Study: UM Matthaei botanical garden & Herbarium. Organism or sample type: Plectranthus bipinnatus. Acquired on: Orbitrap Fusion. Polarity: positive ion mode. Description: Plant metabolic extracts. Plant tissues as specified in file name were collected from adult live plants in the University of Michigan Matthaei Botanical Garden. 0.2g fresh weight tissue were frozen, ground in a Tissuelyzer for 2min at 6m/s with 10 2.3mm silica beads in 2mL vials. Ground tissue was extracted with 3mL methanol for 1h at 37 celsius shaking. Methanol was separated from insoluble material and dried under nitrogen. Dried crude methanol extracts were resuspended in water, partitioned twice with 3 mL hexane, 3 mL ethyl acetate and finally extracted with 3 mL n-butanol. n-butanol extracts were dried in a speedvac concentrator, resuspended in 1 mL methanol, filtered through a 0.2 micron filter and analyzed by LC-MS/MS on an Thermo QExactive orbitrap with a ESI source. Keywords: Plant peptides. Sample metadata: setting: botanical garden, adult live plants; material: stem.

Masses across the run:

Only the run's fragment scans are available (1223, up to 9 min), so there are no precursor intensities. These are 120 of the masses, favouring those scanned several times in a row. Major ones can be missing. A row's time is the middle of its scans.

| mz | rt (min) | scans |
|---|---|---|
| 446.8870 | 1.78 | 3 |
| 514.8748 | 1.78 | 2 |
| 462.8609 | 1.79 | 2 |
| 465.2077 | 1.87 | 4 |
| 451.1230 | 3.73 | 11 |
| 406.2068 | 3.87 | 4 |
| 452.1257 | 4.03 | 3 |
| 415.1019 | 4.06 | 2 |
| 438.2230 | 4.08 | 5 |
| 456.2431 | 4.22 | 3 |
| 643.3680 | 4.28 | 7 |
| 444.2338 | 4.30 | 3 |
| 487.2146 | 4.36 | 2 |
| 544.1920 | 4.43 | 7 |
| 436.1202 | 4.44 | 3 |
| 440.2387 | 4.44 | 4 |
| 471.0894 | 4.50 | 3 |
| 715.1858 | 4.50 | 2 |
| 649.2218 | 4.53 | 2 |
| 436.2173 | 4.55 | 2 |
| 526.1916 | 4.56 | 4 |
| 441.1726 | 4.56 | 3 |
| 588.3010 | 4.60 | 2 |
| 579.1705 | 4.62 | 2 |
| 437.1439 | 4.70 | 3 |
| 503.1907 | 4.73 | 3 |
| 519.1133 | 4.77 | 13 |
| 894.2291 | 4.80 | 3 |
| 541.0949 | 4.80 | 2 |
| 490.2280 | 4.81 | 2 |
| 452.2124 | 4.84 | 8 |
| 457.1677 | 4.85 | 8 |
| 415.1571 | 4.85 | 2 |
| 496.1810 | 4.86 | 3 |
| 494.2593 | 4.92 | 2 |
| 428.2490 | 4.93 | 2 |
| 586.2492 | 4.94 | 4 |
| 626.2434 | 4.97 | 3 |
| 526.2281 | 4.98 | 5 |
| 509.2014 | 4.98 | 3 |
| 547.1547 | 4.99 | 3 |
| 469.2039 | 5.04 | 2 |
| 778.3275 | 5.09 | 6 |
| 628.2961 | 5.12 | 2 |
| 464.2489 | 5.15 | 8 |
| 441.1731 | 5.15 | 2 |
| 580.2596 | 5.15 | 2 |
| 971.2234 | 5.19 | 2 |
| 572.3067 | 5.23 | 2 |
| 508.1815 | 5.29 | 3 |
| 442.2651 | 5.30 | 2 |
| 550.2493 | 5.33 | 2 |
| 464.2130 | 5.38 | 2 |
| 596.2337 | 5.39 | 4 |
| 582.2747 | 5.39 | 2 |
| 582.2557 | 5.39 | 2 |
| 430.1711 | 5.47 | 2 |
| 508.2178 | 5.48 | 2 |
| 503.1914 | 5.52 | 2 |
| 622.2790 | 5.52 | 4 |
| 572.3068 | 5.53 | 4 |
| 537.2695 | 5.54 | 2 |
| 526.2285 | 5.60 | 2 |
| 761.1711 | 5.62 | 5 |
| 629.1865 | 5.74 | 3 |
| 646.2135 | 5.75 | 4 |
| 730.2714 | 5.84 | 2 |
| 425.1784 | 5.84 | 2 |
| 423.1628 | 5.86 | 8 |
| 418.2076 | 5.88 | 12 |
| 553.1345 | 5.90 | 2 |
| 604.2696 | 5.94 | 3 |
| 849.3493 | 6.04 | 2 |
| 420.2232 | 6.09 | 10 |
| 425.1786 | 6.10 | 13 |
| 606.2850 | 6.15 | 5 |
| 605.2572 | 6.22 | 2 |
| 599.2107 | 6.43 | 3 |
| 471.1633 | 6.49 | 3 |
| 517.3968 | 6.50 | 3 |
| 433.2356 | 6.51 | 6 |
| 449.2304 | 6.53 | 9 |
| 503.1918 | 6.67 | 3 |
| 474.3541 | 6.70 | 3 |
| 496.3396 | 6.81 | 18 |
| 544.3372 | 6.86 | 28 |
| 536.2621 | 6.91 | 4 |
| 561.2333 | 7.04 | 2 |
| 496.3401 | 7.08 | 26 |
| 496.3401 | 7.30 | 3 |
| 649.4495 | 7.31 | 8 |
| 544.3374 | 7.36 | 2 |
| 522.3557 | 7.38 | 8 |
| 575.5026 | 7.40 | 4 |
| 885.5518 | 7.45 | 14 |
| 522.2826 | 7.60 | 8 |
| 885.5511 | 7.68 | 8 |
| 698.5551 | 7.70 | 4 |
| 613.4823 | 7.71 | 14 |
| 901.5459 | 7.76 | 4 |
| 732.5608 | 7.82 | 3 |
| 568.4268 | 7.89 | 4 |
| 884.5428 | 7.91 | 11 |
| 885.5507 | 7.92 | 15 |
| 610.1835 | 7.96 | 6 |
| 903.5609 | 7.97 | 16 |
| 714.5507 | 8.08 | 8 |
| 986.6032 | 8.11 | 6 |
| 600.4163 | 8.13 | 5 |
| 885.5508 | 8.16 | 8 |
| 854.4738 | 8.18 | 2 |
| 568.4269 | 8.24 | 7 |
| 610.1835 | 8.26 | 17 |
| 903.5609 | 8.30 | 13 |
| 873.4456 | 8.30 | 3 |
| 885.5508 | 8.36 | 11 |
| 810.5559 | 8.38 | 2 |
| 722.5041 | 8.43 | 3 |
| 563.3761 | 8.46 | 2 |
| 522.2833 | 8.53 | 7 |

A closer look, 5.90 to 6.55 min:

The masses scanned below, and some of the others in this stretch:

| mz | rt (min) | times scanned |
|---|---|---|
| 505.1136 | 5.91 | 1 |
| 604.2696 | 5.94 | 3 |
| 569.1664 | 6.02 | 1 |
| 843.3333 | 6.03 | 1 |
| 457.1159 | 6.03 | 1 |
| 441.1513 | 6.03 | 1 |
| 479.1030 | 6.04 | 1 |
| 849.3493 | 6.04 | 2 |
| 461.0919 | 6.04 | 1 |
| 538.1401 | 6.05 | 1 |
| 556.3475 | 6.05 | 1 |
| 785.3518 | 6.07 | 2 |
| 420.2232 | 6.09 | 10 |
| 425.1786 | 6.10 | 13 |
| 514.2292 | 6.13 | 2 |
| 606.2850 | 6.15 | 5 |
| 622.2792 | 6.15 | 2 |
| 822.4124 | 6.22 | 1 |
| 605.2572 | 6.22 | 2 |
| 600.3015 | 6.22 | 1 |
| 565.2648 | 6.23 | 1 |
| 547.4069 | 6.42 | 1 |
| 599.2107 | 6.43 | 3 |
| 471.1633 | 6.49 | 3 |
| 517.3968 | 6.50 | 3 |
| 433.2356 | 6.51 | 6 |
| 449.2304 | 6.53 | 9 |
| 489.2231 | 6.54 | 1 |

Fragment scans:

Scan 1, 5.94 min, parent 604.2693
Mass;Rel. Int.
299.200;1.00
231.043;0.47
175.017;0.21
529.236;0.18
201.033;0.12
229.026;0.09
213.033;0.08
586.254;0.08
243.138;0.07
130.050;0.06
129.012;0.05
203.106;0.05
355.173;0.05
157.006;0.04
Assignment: Mass differences fit C2H5NO2 to 529.236. Low-mass fragments fit 130.050 C5H8NO3+.

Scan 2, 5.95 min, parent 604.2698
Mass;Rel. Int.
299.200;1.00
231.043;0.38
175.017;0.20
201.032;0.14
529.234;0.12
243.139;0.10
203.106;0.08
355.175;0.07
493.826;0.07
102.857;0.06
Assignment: Unknown.

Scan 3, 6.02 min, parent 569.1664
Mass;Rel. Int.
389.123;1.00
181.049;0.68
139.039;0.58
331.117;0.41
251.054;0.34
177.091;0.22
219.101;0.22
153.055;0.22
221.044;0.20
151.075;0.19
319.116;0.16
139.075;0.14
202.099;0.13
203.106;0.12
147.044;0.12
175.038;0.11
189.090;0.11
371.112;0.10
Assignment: Low-mass fragments fit 153.055 C8H9O3+, 139.075 C8H11O2+, 139.039 C7H7O3+. Tentative formulas, best first: C29H29O12+ 0.27.

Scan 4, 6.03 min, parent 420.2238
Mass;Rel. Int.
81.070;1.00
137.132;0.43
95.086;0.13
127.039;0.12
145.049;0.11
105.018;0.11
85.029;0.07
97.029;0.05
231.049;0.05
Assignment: C19H34NO9+; most likely C19H30O9 as [M+NH4]+. No structure assigned.
Structure candidates for C19H30O9 [M+NH4]+, most likely first: 0.44 C=CC(C)(CCC=C(C)C)OC1OC(COC(=O)CC(=O)O)C(O)C(O)C1O; 0.33 CC(C)=CCCC(C)=CCOC1OC(COC(=O)CC(=O)O)C(O)C(O)C1O; 0.23 something else
Peak formulas, by exact mass: m/z 81.070 C6H9+; m/z 85.029 C4H5O2+; m/z 95.086 C7H11+; m/z 97.029 C5H5O2+; m/z 105.018 C3H5O4+; m/z 127.039 C6H7O3+; m/z 137.132 C10H17+; m/z 145.049 C6H9O4+; m/z 231.049 C9H11O7+

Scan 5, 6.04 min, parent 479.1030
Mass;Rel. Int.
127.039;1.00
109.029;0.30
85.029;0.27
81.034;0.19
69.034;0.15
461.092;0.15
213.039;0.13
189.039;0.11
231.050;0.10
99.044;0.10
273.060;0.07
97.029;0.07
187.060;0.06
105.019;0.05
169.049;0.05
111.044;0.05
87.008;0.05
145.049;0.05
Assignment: Tentative composition C18H23O15+.
Peak formulas, by exact mass: m/z 69.034 C4H5O+; m/z 81.034 C5H5O+; m/z 85.029 C4H5O2+; m/z 87.008 C3H3O3+; m/z 97.029 C5H5O2+; m/z 99.044 C5H7O2+; m/z 105.019 C3H5O4+; m/z 109.029 C6H5O2+; m/z 111.044 C6H7O2+; m/z 127.039 C6H7O3+; m/z 145.049 C6H9O4+; m/z 169.049 C8H9O4+; m/z 187.060 C8H11O5+; m/z 189.039 C7H9O6+; m/z 213.039 C9H9O6+; m/z 231.050 C9H11O7+; m/z 273.060 C11H13O8+; m/z 461.092 C18H21O14+ (loss of H2O)

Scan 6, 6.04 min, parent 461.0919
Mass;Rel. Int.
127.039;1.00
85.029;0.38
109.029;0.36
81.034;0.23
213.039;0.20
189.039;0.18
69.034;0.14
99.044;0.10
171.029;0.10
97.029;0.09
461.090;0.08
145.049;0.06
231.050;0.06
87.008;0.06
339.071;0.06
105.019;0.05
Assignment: Tentative composition C18H21O14+.
Peak formulas, by exact mass: m/z 69.034 C4H5O+; m/z 81.034 C5H5O+; m/z 85.029 C4H5O2+; m/z 87.008 C3H3O3+; m/z 97.029 C5H5O2+; m/z 99.044 C5H7O2+; m/z 105.019 C3H5O4+; m/z 109.029 C6H5O2+; m/z 127.039 C6H7O3+; m/z 145.049 C6H9O4+; m/z 171.029 C7H7O5+; m/z 189.039 C7H9O6+; m/z 213.039 C9H9O6+; m/z 231.050 C9H11O7+; m/z 339.071 C15H15O9+; m/z 461.090 C18H21O14+ precursor

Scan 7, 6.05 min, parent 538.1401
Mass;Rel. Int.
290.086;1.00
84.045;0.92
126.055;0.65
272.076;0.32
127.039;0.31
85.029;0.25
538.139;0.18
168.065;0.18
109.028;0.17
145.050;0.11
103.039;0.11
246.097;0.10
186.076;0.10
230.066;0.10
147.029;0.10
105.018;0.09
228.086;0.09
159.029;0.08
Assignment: Tentative composition C20H28NO16+.
Peak formulas, by exact mass: m/z 84.045 C4H6NO+; m/z 85.029 C4H5O2+; m/z 103.039 C4H7O3+; m/z 105.018 C3H5O4+; m/z 109.028 C6H5O2+; m/z 126.055 C6H8NO2+; m/z 127.039 C6H7O3+; m/z 145.050 C6H9O4+; m/z 147.029 C5H7O5+; m/z 159.029 C6H7O5+; m/z 168.065 C8H10NO3+; m/z 186.076 C8H12NO4+; m/z 228.086 C10H14NO5+; m/z 230.066 C9H12NO6+; m/z 246.097 C10H16NO6+; m/z 272.076 C11H14NO7+; m/z 290.086 C11H16NO8+; m/z 538.139 C20H28NO16+ precursor

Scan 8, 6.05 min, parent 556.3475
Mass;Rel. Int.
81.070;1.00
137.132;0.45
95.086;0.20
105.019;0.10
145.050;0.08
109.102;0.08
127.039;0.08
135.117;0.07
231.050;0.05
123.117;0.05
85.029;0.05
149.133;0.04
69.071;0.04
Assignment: C29H50NO9+; most likely C29H46O9 as [M+NH4]+. No structure assigned.
Peak formulas, by exact mass: m/z 81.070 C6H9+; m/z 85.029 C4H5O2+; m/z 95.086 C7H11+; m/z 105.019 C3H5O4+; m/z 109.102 C8H13+; m/z 123.117 C9H15+; m/z 127.039 C6H7O3+; m/z 135.117 C10H15+; m/z 137.132 C10H17+; m/z 145.050 C6H9O4+; m/z 149.133 C11H17+; m/z 231.050 C9H11O7+

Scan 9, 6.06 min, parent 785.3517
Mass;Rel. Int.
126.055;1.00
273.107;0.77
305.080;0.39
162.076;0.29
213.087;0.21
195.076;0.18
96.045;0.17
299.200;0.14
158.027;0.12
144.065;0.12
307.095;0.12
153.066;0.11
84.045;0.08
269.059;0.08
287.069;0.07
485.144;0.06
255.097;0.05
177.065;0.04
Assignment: Low-mass fragments fit 162.076 C6H12NO4+, 153.066 C7H9N2O2+, 144.065 C6H10NO3+, 126.055 C6H8NO2+, 96.045 C5H6NO+, 84.045 C4H6NO+.

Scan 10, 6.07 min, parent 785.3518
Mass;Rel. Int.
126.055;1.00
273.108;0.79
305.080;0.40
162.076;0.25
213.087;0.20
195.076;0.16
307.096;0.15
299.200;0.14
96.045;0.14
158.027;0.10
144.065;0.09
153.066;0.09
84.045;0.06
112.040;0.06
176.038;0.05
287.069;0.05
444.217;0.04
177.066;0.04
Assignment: Low-mass fragments fit 162.076 C6H12NO4+, 153.066 C7H9N2O2+, 144.065 C6H10NO3+, 126.055 C6H8NO2+, 112.040 C5H6NO2+, 96.045 C5H6NO+, 84.045 C4H6NO+.

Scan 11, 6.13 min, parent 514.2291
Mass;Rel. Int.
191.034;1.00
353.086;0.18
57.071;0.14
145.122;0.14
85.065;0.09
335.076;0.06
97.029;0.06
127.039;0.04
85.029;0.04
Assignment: Low-mass fragments fit 145.122 C8H17O2+, 97.029 C5H5O2+, 85.065 C5H9O+. Tentative formulas, best first: C24H36NO11+ 0.20.

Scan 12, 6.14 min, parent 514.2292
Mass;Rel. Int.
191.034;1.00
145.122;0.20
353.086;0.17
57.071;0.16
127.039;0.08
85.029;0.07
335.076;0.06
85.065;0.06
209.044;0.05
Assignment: Low-mass fragments fit 145.122 C8H17O2+, 127.039 C6H7O3+, 85.029 C4H5O2+. Tentative formulas, best first: C24H36NO11+ 0.15.

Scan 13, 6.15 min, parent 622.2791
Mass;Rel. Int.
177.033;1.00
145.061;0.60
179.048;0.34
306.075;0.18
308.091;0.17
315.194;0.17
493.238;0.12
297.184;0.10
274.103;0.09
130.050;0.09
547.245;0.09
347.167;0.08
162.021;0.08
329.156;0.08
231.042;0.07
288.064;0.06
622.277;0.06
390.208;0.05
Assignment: C28H45N3NaO9S+; most likely C28H45N3O9S as [M+Na]+. No structure assigned. A better scan would help confirm this.
Peak formulas, by exact mass: m/z 130.050 C5H8NO3+; m/z 145.061 C5H9N2O3+; m/z 162.021 C5H8NO3S+; m/z 179.048 C5H11N2O3S+; m/z 274.103 C10H16N3O6+; m/z 288.064 C10H14N3O5S+; m/z 390.208 C20H33NNaO3S+; m/z 547.245 C26H40N2NaO7S+ (loss of C2H5NO2); m/z 622.277 C28H45N3NaO9S+ precursor

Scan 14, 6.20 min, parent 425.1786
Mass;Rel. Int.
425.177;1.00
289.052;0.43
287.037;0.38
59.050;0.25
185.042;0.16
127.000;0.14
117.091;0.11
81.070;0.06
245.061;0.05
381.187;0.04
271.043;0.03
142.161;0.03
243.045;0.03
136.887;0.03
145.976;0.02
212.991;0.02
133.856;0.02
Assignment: Appears at about the same time as scan 4, and together they fit one molecule, C19H30O9, as [M+NH4]+ there and [M+Na]+ here. That would make the ion C19H30NaO9+.
Structure candidates for C19H30O9 [M+Na]+, most likely first: 0.21 C=CC(C)(CCC=C(C)C)OC1OC(COC(=O)CC(=O)O)C(O)C(O)C1O; 0.15 CC(C)=CCCC(C)=CCOC1OC(COC(=O)CC(=O)O)C(O)C(O)C1O; 0.64 something else
Peak formulas, by exact mass: m/z 59.050 C3H7O+; m/z 81.070 C6H9+; m/z 117.091 C6H13O2+; m/z 127.000 C3H4NaO4+; m/z 185.042 C6H10NaO5+; m/z 271.043 C9H12NaO8+; m/z 287.037 C9H12NaO9+; m/z 289.052 C9H14NaO9+; m/z 381.187 C18H30NaO7+ (loss of CO2); m/z 425.177 C19H30NaO9+ precursor

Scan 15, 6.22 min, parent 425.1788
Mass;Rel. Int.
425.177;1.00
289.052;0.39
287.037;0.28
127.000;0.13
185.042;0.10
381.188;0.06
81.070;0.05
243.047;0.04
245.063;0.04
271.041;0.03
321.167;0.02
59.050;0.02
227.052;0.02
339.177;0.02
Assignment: Comes out with scan 4, and together they fit one molecule, C19H30O9, as [M+NH4]+ there and [M+Na]+ here. Tentatively C=CC(C)(CCC=C(C)C)OC1OC(COC(=O)CC(=O)O)C(O)C(O)C1O or a related isomer (C19H30O9, [M+Na]+).
Structure candidates for C19H30O9 [M+Na]+, most likely first: 0.24 C=CC(C)(CCC=C(C)C)OC1OC(COC(=O)CC(=O)O)C(O)C(O)C1O; 0.16 CC(C)=CCCC(C)=CCOC1OC(COC(=O)CC(=O)O)C(O)C(O)C1O; 0.60 something else
Peak formulas, by exact mass: m/z 59.050 C3H7O+; m/z 81.070 C6H9+; m/z 127.000 C3H4NaO4+; m/z 185.042 C6H10NaO5+; m/z 227.052 C8H12NaO6+; m/z 243.047 C8H12NaO7+; m/z 245.063 C8H14NaO7+; m/z 271.041 C9H12NaO8+; m/z 287.037 C9H12NaO9+; m/z 289.052 C9H14NaO9+; m/z 321.167 C16H26NaO5+; m/z 339.177 C16H28NaO6+ (loss of C3H2O3); m/z 381.188 C18H30NaO7+ (loss of CO2); m/z 425.177 C19H30NaO9+ precursor

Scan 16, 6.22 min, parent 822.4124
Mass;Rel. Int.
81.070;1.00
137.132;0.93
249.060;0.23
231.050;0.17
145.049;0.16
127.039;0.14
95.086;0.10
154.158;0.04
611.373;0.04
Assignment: Tentative composition C38H64NO18+.
Peak formulas, by exact mass: m/z 81.070 C6H9+; m/z 95.086 C7H11+; m/z 127.039 C6H7O3+; m/z 137.132 C10H17+; m/z 145.049 C6H9O4+; m/z 154.158 C10H20N+; m/z 231.050 C9H11O7+; m/z 249.060 C9H13O8+

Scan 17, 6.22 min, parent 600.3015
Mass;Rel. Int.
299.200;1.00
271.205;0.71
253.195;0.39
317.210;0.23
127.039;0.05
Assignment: C29H46NO12+; most likely C29H42O12 as [M+NH4]+. No structure assigned.
Peak formulas, by exact mass: m/z 127.039 C6H7O3+; m/z 253.195 C19H25+; m/z 271.205 C19H27O+; m/z 299.200 C20H27O2+; m/z 317.210 C20H29O3+

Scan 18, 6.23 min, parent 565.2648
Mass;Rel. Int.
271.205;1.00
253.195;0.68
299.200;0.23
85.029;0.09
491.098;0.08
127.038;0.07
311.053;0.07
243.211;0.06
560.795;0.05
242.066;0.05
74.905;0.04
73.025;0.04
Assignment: Elutes with scan 17, and together they fit one molecule, C29H42O12, as [M+NH4]+ there and [M+H-H2O]+ here. So this ion is probably C29H41O11+.
Peak formulas, by exact mass: m/z 85.029 C4H5O2+; m/z 127.038 C6H7O3+; m/z 243.211 C18H27+; m/z 253.195 C19H25+; m/z 271.205 C19H27O+; m/z 299.200 C20H27O2+

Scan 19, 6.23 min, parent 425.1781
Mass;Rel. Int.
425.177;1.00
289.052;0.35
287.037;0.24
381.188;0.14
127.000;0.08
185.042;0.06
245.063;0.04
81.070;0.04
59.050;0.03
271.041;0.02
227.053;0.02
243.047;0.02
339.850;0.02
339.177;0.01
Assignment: Appears at about the same time as scan 4, and together they fit one molecule, C19H30O9, as [M+NH4]+ there and [M+Na]+ here. Tentatively C=CC(C)(CCC=C(C)C)OC1OC(COC(=O)CC(=O)O)C(O)C(O)C1O or a related isomer (C19H30O9, [M+Na]+).
Structure candidates for C19H30O9 [M+Na]+, most likely first: 0.40 C=CC(C)(CCC=C(C)C)OC1OC(COC(=O)CC(=O)O)C(O)C(O)C1O; 0.19 CC(C)=CCCC(C)=CCOC1OC(COC(=O)CC(=O)O)C(O)C(O)C1O; 0.41 something else
Peak formulas, by exact mass: m/z 59.050 C3H7O+; m/z 81.070 C6H9+; m/z 127.000 C3H4NaO4+; m/z 185.042 C6H10NaO5+; m/z 227.053 C8H12NaO6+; m/z 243.047 C8H12NaO7+; m/z 245.063 C8H14NaO7+; m/z 271.041 C9H12NaO8+; m/z 287.037 C9H12NaO9+; m/z 289.052 C9H14NaO9+; m/z 339.177 C16H28NaO6+ (loss of C3H2O3); m/z 381.188 C18H30NaO7+ (loss of CO2); m/z 425.177 C19H30NaO9+ precursor

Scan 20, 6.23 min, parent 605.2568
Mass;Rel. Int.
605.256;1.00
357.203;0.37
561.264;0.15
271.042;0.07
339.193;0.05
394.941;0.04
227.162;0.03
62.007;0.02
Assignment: Elutes with scan 17, and the two masses fit one molecule, C29H42O12, as [M+NH4]+ there and [M+Na]+ here. That would make the ion C29H42NaO12+.
Peak formulas, by exact mass: m/z 227.162 C11H24NaO3+; m/z 271.042 C9H12NaO8+; m/z 339.193 C20H28NaO3+; m/z 357.203 C20H30NaO4+; m/z 605.256 C29H42NaO12+ precursor

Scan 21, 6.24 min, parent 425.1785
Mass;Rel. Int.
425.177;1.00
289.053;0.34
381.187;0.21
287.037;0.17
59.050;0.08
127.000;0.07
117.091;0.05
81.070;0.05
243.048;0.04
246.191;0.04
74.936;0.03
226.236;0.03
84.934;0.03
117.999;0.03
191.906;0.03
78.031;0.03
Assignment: This mass peaks at the same time as that of scan 4, and together they fit one molecule, C19H30O9, as [M+NH4]+ there and [M+Na]+ here. The ion is then C19H30NaO9+.
Structure candidates for C19H30O9 [M+Na]+, most likely first: 0.21 C=CC(C)(CCC=C(C)C)OC1OC(COC(=O)CC(=O)O)C(O)C(O)C1O; 0.15 CC(C)=CCCC(C)=CCOC1OC(COC(=O)CC(=O)O)C(O)C(O)C1O; 0.64 something else
Peak formulas, by exact mass: m/z 59.050 C3H7O+; m/z 81.070 C6H9+; m/z 117.091 C6H13O2+; m/z 127.000 C3H4NaO4+; m/z 243.048 C8H12NaO7+; m/z 287.037 C9H12NaO9+; m/z 289.053 C9H14NaO9+; m/z 381.187 C18H30NaO7+ (loss of CO2); m/z 425.177 C19H30NaO9+ precursor

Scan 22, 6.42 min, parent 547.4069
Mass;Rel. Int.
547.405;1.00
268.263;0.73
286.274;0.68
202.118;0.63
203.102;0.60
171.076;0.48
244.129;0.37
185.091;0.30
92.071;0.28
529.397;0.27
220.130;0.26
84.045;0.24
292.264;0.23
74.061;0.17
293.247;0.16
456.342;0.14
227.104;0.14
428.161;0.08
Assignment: Mass differences fit H2O to 529.397, C3H9NO2 to 456.342. Low-mass fragments fit 171.076 C7H11N2O3+, 92.071 C3H10NO2+.

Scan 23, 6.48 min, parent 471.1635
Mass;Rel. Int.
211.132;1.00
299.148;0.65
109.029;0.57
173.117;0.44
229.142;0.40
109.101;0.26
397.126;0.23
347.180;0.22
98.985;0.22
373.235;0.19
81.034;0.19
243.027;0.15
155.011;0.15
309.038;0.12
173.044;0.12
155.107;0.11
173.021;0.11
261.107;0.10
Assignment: Low-mass fragments fit 173.117 C9H17O3+, 173.044 C7H9O5+, 155.107 C9H15O2+, 109.101 C8H13+, 109.029 C6H5O2+.

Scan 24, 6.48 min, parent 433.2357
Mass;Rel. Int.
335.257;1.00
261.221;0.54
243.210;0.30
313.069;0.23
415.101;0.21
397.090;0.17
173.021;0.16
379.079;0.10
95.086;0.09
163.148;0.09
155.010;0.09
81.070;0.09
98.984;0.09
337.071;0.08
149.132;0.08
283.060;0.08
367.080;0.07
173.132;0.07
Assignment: Low-mass fragments fit 173.132 C13H17+, 163.148 C12H19+, 149.132 C11H17+, 95.086 C7H11+, 81.070 C6H9+. Tentative formulas, best first: C21H38O7P+ 0.23.

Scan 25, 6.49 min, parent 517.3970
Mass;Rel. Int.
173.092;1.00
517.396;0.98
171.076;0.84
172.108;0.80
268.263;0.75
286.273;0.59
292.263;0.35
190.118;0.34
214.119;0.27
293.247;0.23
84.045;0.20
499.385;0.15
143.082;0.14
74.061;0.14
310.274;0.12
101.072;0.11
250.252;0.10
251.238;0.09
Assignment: Tentative composition C26H53N4O6+.
Peak formulas, by exact mass: m/z 74.061 C3H8NO+; m/z 84.045 C4H6NO+; m/z 101.072 C4H9N2O+; m/z 143.082 C6H11N2O2+; m/z 171.076 C7H11N2O3+; m/z 172.108 C7H14N3O2+; m/z 173.092 C7H13N2O3+; m/z 190.118 C7H16N3O3+; m/z 214.119 C9H16N3O3+; m/z 250.252 C17H32N+; m/z 268.263 C17H34NO+; m/z 286.273 C17H36NO2+; m/z 292.263 C19H34NO+; m/z 293.247 C19H33O2+; m/z 310.274 C19H36NO2+; m/z 499.385 C26H51N4O5+ (loss of H2O); m/z 517.396 C26H53N4O6+ precursor

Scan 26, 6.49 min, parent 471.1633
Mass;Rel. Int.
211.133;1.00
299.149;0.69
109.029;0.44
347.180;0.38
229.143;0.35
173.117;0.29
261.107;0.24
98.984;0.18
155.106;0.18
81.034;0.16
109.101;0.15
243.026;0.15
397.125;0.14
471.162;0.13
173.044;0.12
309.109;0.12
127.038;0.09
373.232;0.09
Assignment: Mass differences fit C6H10O5 to 309.109. Low-mass fragments fit 173.117 C9H17O3+, 173.044 C7H9O5+, 155.106 C9H15O2+, 127.038 C6H7O3+, 109.101 C8H13+, 109.029 C6H5O2+.

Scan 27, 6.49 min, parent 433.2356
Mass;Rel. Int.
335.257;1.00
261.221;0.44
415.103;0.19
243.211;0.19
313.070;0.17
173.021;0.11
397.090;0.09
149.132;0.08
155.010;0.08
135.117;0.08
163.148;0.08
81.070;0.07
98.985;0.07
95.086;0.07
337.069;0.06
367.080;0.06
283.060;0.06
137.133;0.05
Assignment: Low-mass fragments fit 163.148 C12H19+, 149.132 C11H17+, 137.133 C10H17+, 135.117 C10H15+, 95.086 C7H11+. Tentative formulas, best first: C21H38O7P+ 0.45.

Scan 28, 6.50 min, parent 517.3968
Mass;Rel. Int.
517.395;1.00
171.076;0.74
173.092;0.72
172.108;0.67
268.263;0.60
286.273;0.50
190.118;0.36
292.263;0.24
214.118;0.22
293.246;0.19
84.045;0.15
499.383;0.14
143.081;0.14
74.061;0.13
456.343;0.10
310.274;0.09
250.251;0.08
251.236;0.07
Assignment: Tentative composition C26H53N4O6+.
Peak formulas, by exact mass: m/z 74.061 C3H8NO+; m/z 84.045 C4H6NO+; m/z 143.081 C6H11N2O2+; m/z 171.076 C7H11N2O3+; m/z 172.108 C7H14N3O2+; m/z 173.092 C7H13N2O3+; m/z 190.118 C7H16N3O3+; m/z 214.118 C9H16N3O3+; m/z 251.236 C17H31O+; m/z 268.263 C17H34NO+; m/z 286.273 C17H36NO2+; m/z 292.263 C19H34NO+; m/z 293.246 C19H33O2+; m/z 310.274 C19H36NO2+; m/z 456.343 C24H46N3O5+ (loss of C2H7NO); m/z 517.395 C26H53N4O6+ precursor

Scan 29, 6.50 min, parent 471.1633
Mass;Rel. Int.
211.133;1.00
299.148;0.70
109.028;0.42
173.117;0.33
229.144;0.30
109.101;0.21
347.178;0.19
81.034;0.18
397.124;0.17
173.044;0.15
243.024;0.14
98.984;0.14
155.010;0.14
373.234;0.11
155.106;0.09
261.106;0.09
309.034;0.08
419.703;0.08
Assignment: Low-mass fragments fit 173.117 C9H17O3+, 173.044 C7H9O5+, 155.106 C9H15O2+, 109.101 C8H13+, 109.028 C6H5O2+.

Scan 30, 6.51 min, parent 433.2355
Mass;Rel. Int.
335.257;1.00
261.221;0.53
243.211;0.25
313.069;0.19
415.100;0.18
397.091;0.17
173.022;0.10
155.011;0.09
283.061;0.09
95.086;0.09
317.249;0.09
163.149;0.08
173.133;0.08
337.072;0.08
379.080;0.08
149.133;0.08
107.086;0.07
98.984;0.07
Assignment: Tentative formulas, best first: C21H38O7P+ 0.77. Top candidate: [M+H]+ of C21H37O7P. If C21H38O7P+: fragment formulas: 335.257 C21H35O3+, 261.221 C18H29O+, 243.211 C18H27+, 173.133 C13H17+, 173.022 C3H10O6P+, 163.149 C12H19+, 155.011 C3H8O5P+, 149.133 C11H17+, 107.086 C8H11+, 98.984 H4O4P+, 95.086 C7H11+.

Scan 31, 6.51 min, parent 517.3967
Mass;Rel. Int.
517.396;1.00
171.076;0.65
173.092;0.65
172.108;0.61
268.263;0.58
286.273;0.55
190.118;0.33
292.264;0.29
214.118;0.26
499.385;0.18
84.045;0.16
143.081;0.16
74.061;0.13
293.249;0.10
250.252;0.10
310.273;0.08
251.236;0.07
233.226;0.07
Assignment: Tentative composition C26H53N4O6+.
Peak formulas, by exact mass: m/z 74.061 C3H8NO+; m/z 84.045 C4H6NO+; m/z 143.081 C6H11N2O2+; m/z 171.076 C7H11N2O3+; m/z 172.108 C7H14N3O2+; m/z 173.092 C7H13N2O3+; m/z 190.118 C7H16N3O3+; m/z 214.118 C9H16N3O3+; m/z 233.226 C17H29+; m/z 250.252 C17H32N+; m/z 251.236 C17H31O+; m/z 268.263 C17H34NO+; m/z 286.273 C17H36NO2+; m/z 499.385 C26H51N4O5+ (loss of H2O); m/z 517.396 C26H53N4O6+ precursor

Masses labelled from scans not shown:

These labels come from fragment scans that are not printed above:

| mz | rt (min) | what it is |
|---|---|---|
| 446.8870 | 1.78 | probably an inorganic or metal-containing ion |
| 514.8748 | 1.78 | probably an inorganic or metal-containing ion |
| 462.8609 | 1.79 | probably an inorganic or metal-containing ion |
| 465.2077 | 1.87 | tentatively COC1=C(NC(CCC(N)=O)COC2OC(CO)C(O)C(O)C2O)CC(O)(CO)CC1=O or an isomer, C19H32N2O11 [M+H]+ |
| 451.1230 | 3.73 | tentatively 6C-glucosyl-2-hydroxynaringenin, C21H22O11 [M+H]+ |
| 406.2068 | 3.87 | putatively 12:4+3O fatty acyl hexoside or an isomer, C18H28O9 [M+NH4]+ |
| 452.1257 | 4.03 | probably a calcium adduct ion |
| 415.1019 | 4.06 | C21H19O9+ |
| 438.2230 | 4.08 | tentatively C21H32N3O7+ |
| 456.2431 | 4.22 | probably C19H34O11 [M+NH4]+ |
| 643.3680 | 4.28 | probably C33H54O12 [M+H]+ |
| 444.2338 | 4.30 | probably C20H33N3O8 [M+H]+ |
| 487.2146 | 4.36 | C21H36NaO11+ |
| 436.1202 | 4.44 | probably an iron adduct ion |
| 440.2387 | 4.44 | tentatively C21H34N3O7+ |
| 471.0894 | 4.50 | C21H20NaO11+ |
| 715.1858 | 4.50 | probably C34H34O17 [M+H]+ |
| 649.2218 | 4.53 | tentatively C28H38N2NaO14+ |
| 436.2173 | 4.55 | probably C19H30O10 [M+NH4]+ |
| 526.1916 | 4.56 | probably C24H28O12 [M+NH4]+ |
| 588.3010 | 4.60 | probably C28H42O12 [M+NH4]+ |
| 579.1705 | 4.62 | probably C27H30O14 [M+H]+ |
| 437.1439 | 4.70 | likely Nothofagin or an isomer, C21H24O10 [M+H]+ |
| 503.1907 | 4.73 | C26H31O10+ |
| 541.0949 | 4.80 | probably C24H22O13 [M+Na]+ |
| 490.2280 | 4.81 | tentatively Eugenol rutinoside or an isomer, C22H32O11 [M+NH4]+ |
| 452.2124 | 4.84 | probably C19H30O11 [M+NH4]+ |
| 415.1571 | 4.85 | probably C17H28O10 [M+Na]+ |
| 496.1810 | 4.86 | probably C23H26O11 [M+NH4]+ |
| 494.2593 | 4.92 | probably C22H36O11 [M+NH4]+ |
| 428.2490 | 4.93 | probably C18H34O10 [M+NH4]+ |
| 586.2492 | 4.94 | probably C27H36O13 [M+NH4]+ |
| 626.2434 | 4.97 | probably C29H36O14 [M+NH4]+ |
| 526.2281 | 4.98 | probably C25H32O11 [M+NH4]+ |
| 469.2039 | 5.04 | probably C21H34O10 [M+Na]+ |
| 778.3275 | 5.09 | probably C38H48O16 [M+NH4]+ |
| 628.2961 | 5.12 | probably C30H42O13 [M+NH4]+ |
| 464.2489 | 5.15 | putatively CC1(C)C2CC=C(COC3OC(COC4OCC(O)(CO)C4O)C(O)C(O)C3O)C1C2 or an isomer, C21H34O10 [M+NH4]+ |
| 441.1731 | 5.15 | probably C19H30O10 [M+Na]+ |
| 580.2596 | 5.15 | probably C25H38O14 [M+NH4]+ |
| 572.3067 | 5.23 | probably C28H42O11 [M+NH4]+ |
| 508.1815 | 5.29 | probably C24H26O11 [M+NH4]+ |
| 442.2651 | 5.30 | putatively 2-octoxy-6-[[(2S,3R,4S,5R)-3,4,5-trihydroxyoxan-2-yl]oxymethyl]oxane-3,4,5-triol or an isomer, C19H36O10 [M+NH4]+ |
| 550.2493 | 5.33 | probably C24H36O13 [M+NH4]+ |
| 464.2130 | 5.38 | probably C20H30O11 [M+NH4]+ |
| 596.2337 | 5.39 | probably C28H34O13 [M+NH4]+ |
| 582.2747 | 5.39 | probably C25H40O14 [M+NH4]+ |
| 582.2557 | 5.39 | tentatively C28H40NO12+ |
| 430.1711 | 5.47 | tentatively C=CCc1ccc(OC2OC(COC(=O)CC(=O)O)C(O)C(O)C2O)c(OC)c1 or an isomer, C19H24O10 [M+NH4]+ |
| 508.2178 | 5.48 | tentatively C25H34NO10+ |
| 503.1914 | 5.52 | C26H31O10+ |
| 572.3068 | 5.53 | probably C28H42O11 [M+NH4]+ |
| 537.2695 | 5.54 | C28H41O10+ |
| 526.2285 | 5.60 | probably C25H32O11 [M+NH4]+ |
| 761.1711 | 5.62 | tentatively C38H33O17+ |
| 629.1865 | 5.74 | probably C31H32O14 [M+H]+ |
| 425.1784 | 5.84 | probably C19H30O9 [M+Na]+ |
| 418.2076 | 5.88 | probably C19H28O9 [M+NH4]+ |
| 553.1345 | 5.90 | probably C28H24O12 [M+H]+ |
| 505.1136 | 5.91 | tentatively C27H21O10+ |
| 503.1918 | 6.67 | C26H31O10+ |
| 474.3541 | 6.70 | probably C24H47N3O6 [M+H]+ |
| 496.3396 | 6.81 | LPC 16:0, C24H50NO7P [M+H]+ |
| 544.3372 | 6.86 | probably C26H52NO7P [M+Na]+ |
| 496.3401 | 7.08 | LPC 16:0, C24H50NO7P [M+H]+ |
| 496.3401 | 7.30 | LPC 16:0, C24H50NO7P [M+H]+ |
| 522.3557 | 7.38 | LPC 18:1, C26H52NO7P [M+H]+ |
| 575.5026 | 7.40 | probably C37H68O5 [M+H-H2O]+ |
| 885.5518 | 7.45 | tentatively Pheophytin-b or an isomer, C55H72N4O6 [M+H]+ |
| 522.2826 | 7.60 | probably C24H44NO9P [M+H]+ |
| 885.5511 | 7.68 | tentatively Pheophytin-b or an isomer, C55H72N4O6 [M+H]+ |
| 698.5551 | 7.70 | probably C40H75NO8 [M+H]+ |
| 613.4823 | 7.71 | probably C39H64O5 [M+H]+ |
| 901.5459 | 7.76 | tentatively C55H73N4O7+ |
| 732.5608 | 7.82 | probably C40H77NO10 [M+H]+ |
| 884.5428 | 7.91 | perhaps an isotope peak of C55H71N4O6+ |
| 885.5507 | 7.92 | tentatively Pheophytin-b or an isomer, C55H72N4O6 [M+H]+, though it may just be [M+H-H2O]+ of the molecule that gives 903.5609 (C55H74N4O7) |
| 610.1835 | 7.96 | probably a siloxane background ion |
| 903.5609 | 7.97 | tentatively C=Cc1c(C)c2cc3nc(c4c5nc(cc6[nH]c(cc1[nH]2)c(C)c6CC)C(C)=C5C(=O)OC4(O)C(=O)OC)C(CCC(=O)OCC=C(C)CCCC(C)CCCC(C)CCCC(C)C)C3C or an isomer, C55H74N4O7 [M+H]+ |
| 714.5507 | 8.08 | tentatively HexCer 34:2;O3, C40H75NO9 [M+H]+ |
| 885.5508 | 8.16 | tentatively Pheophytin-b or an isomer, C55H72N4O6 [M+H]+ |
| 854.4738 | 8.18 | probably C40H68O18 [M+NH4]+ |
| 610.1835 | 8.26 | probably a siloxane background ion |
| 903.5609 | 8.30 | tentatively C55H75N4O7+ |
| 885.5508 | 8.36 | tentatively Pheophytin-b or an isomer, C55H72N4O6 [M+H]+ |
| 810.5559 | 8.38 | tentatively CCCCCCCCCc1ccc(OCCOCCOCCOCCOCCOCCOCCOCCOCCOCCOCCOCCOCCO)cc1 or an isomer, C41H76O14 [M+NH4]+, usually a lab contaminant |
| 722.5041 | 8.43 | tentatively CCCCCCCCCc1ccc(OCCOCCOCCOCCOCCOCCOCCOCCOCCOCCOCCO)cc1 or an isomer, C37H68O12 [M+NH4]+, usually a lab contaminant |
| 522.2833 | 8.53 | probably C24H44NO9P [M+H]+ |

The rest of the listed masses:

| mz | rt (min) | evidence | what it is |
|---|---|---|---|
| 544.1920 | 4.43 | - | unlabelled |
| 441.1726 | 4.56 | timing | probably [M+Na]+ of the molecule that gives 436.2173 (C19H30O10) |
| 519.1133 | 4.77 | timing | probably [M+H]+ of the molecule that gives 541.0949 (C24H22O13) |
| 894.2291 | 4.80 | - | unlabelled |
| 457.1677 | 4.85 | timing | probably [M+Na]+ of the molecule that gives 452.2124 (C19H30O11) |
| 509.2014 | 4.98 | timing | probably [M+H]+ of the molecule that gives 526.2281 (C25H32O11) |
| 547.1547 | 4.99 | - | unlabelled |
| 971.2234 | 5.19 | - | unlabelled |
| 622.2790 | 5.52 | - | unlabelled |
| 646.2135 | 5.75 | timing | probably [M+NH4]+ of the molecule that gives 629.1865 (C31H32O14) |
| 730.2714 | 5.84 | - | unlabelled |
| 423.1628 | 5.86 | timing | probably [M+Na]+ of the molecule that gives 418.2076 (C19H28O9) |
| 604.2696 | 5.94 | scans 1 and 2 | unlabelled |
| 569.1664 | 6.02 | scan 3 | unlabelled |
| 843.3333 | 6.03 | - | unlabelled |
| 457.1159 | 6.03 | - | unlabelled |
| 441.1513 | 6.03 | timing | probably [M+K]+ of the molecule that gives 425.1786 (C19H30O9) |
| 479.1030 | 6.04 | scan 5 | tentatively C18H23O15+ |
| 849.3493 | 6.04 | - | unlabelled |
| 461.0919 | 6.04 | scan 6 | tentatively C18H21O14+ |
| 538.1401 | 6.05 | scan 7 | tentatively C20H28NO16+ |
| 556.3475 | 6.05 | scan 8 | probably C29H46O9 [M+NH4]+ |
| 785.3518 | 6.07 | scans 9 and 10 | unlabelled |
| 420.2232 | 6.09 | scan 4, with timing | probably [M+NH4]+ of the molecule that gives 425.1786 (C19H30O9) |
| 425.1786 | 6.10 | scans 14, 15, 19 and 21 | tentatively C=CC(C)(CCC=C(C)C)OC1OC(COC(=O)CC(=O)O)C(O)C(O)C1O or an isomer, C19H30O9 [M+Na]+ |
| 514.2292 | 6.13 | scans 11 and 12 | unlabelled |
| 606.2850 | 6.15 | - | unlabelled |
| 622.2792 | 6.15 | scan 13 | probably C28H45N3O9S [M+Na]+ |
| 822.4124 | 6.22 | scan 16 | tentatively C38H64NO18+ |
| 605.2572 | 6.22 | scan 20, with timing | probably [M+Na]+ of the molecule that gives 600.3015 (C29H42O12) |
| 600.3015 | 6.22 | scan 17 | probably C29H42O12 [M+NH4]+ |
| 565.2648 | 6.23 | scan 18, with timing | probably [M+H-H2O]+ of the molecule that gives 600.3015 (C29H42O12) |
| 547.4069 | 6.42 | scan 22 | unlabelled |
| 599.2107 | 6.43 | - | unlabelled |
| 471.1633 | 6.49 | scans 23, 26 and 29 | unlabelled |
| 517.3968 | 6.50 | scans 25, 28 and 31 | tentatively C26H53N4O6+ |
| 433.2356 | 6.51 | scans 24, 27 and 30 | unlabelled |
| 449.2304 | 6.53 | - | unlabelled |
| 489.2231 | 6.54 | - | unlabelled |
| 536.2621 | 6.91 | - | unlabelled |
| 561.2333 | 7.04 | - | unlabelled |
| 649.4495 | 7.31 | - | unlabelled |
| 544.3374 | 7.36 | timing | probably [M+Na]+ of the molecule that gives 522.3557 (LPC 18:1) |
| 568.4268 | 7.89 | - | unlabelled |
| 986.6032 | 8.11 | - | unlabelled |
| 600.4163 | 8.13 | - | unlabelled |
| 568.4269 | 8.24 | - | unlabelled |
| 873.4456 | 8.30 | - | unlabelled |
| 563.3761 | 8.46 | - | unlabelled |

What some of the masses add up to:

- At 4.55 min, 2 masses probably come from one molecule, C19H30O10: 436.2173 [M+NH4]+ and 441.1726 [M+Na]+.
- At 4.80 min, 2 masses probably come from one molecule, C24H22O13: 541.0949 [M+Na]+ and 519.1133 [M+H]+.
- At 4.84 min, 2 masses probably come from one molecule, C19H30O11: 452.2124 [M+NH4]+ and 457.1677 [M+Na]+.
- At 4.98 min, 2 masses probably come from one molecule, C25H32O11: 526.2281 [M+NH4]+ and 509.2014 [M+H]+.
- At 5.74 min, 2 masses probably come from one molecule, C31H32O14: 629.1865 [M+H]+ and 646.2135 [M+NH4]+.
- At 5.88 min, 2 masses probably come from one molecule, C19H28O9: 418.2076 [M+NH4]+ and 423.1628 [M+Na]+.
- At 6.10 min, 3 masses probably come from one molecule, tentatively C=CC(C)(CCC=C(C)C)OC1OC(COC(=O)CC(=O)O)C(O)C(O)C1O or an isomer (C19H30O9): 425.1786 [M+Na]+, 420.2232 [M+NH4]+ and 441.1513 [M+K]+.
- At 6.22 min, 3 masses probably come from one molecule, C29H42O12: 600.3015 [M+NH4]+, 605.2572 [M+Na]+ and 565.2648 [M+H-H2O]+.
- At 7.38 min, 2 masses probably come from one molecule, LPC 18:1 (C26H52NO7P): 522.3557 [M+H]+ and 544.3374 [M+Na]+.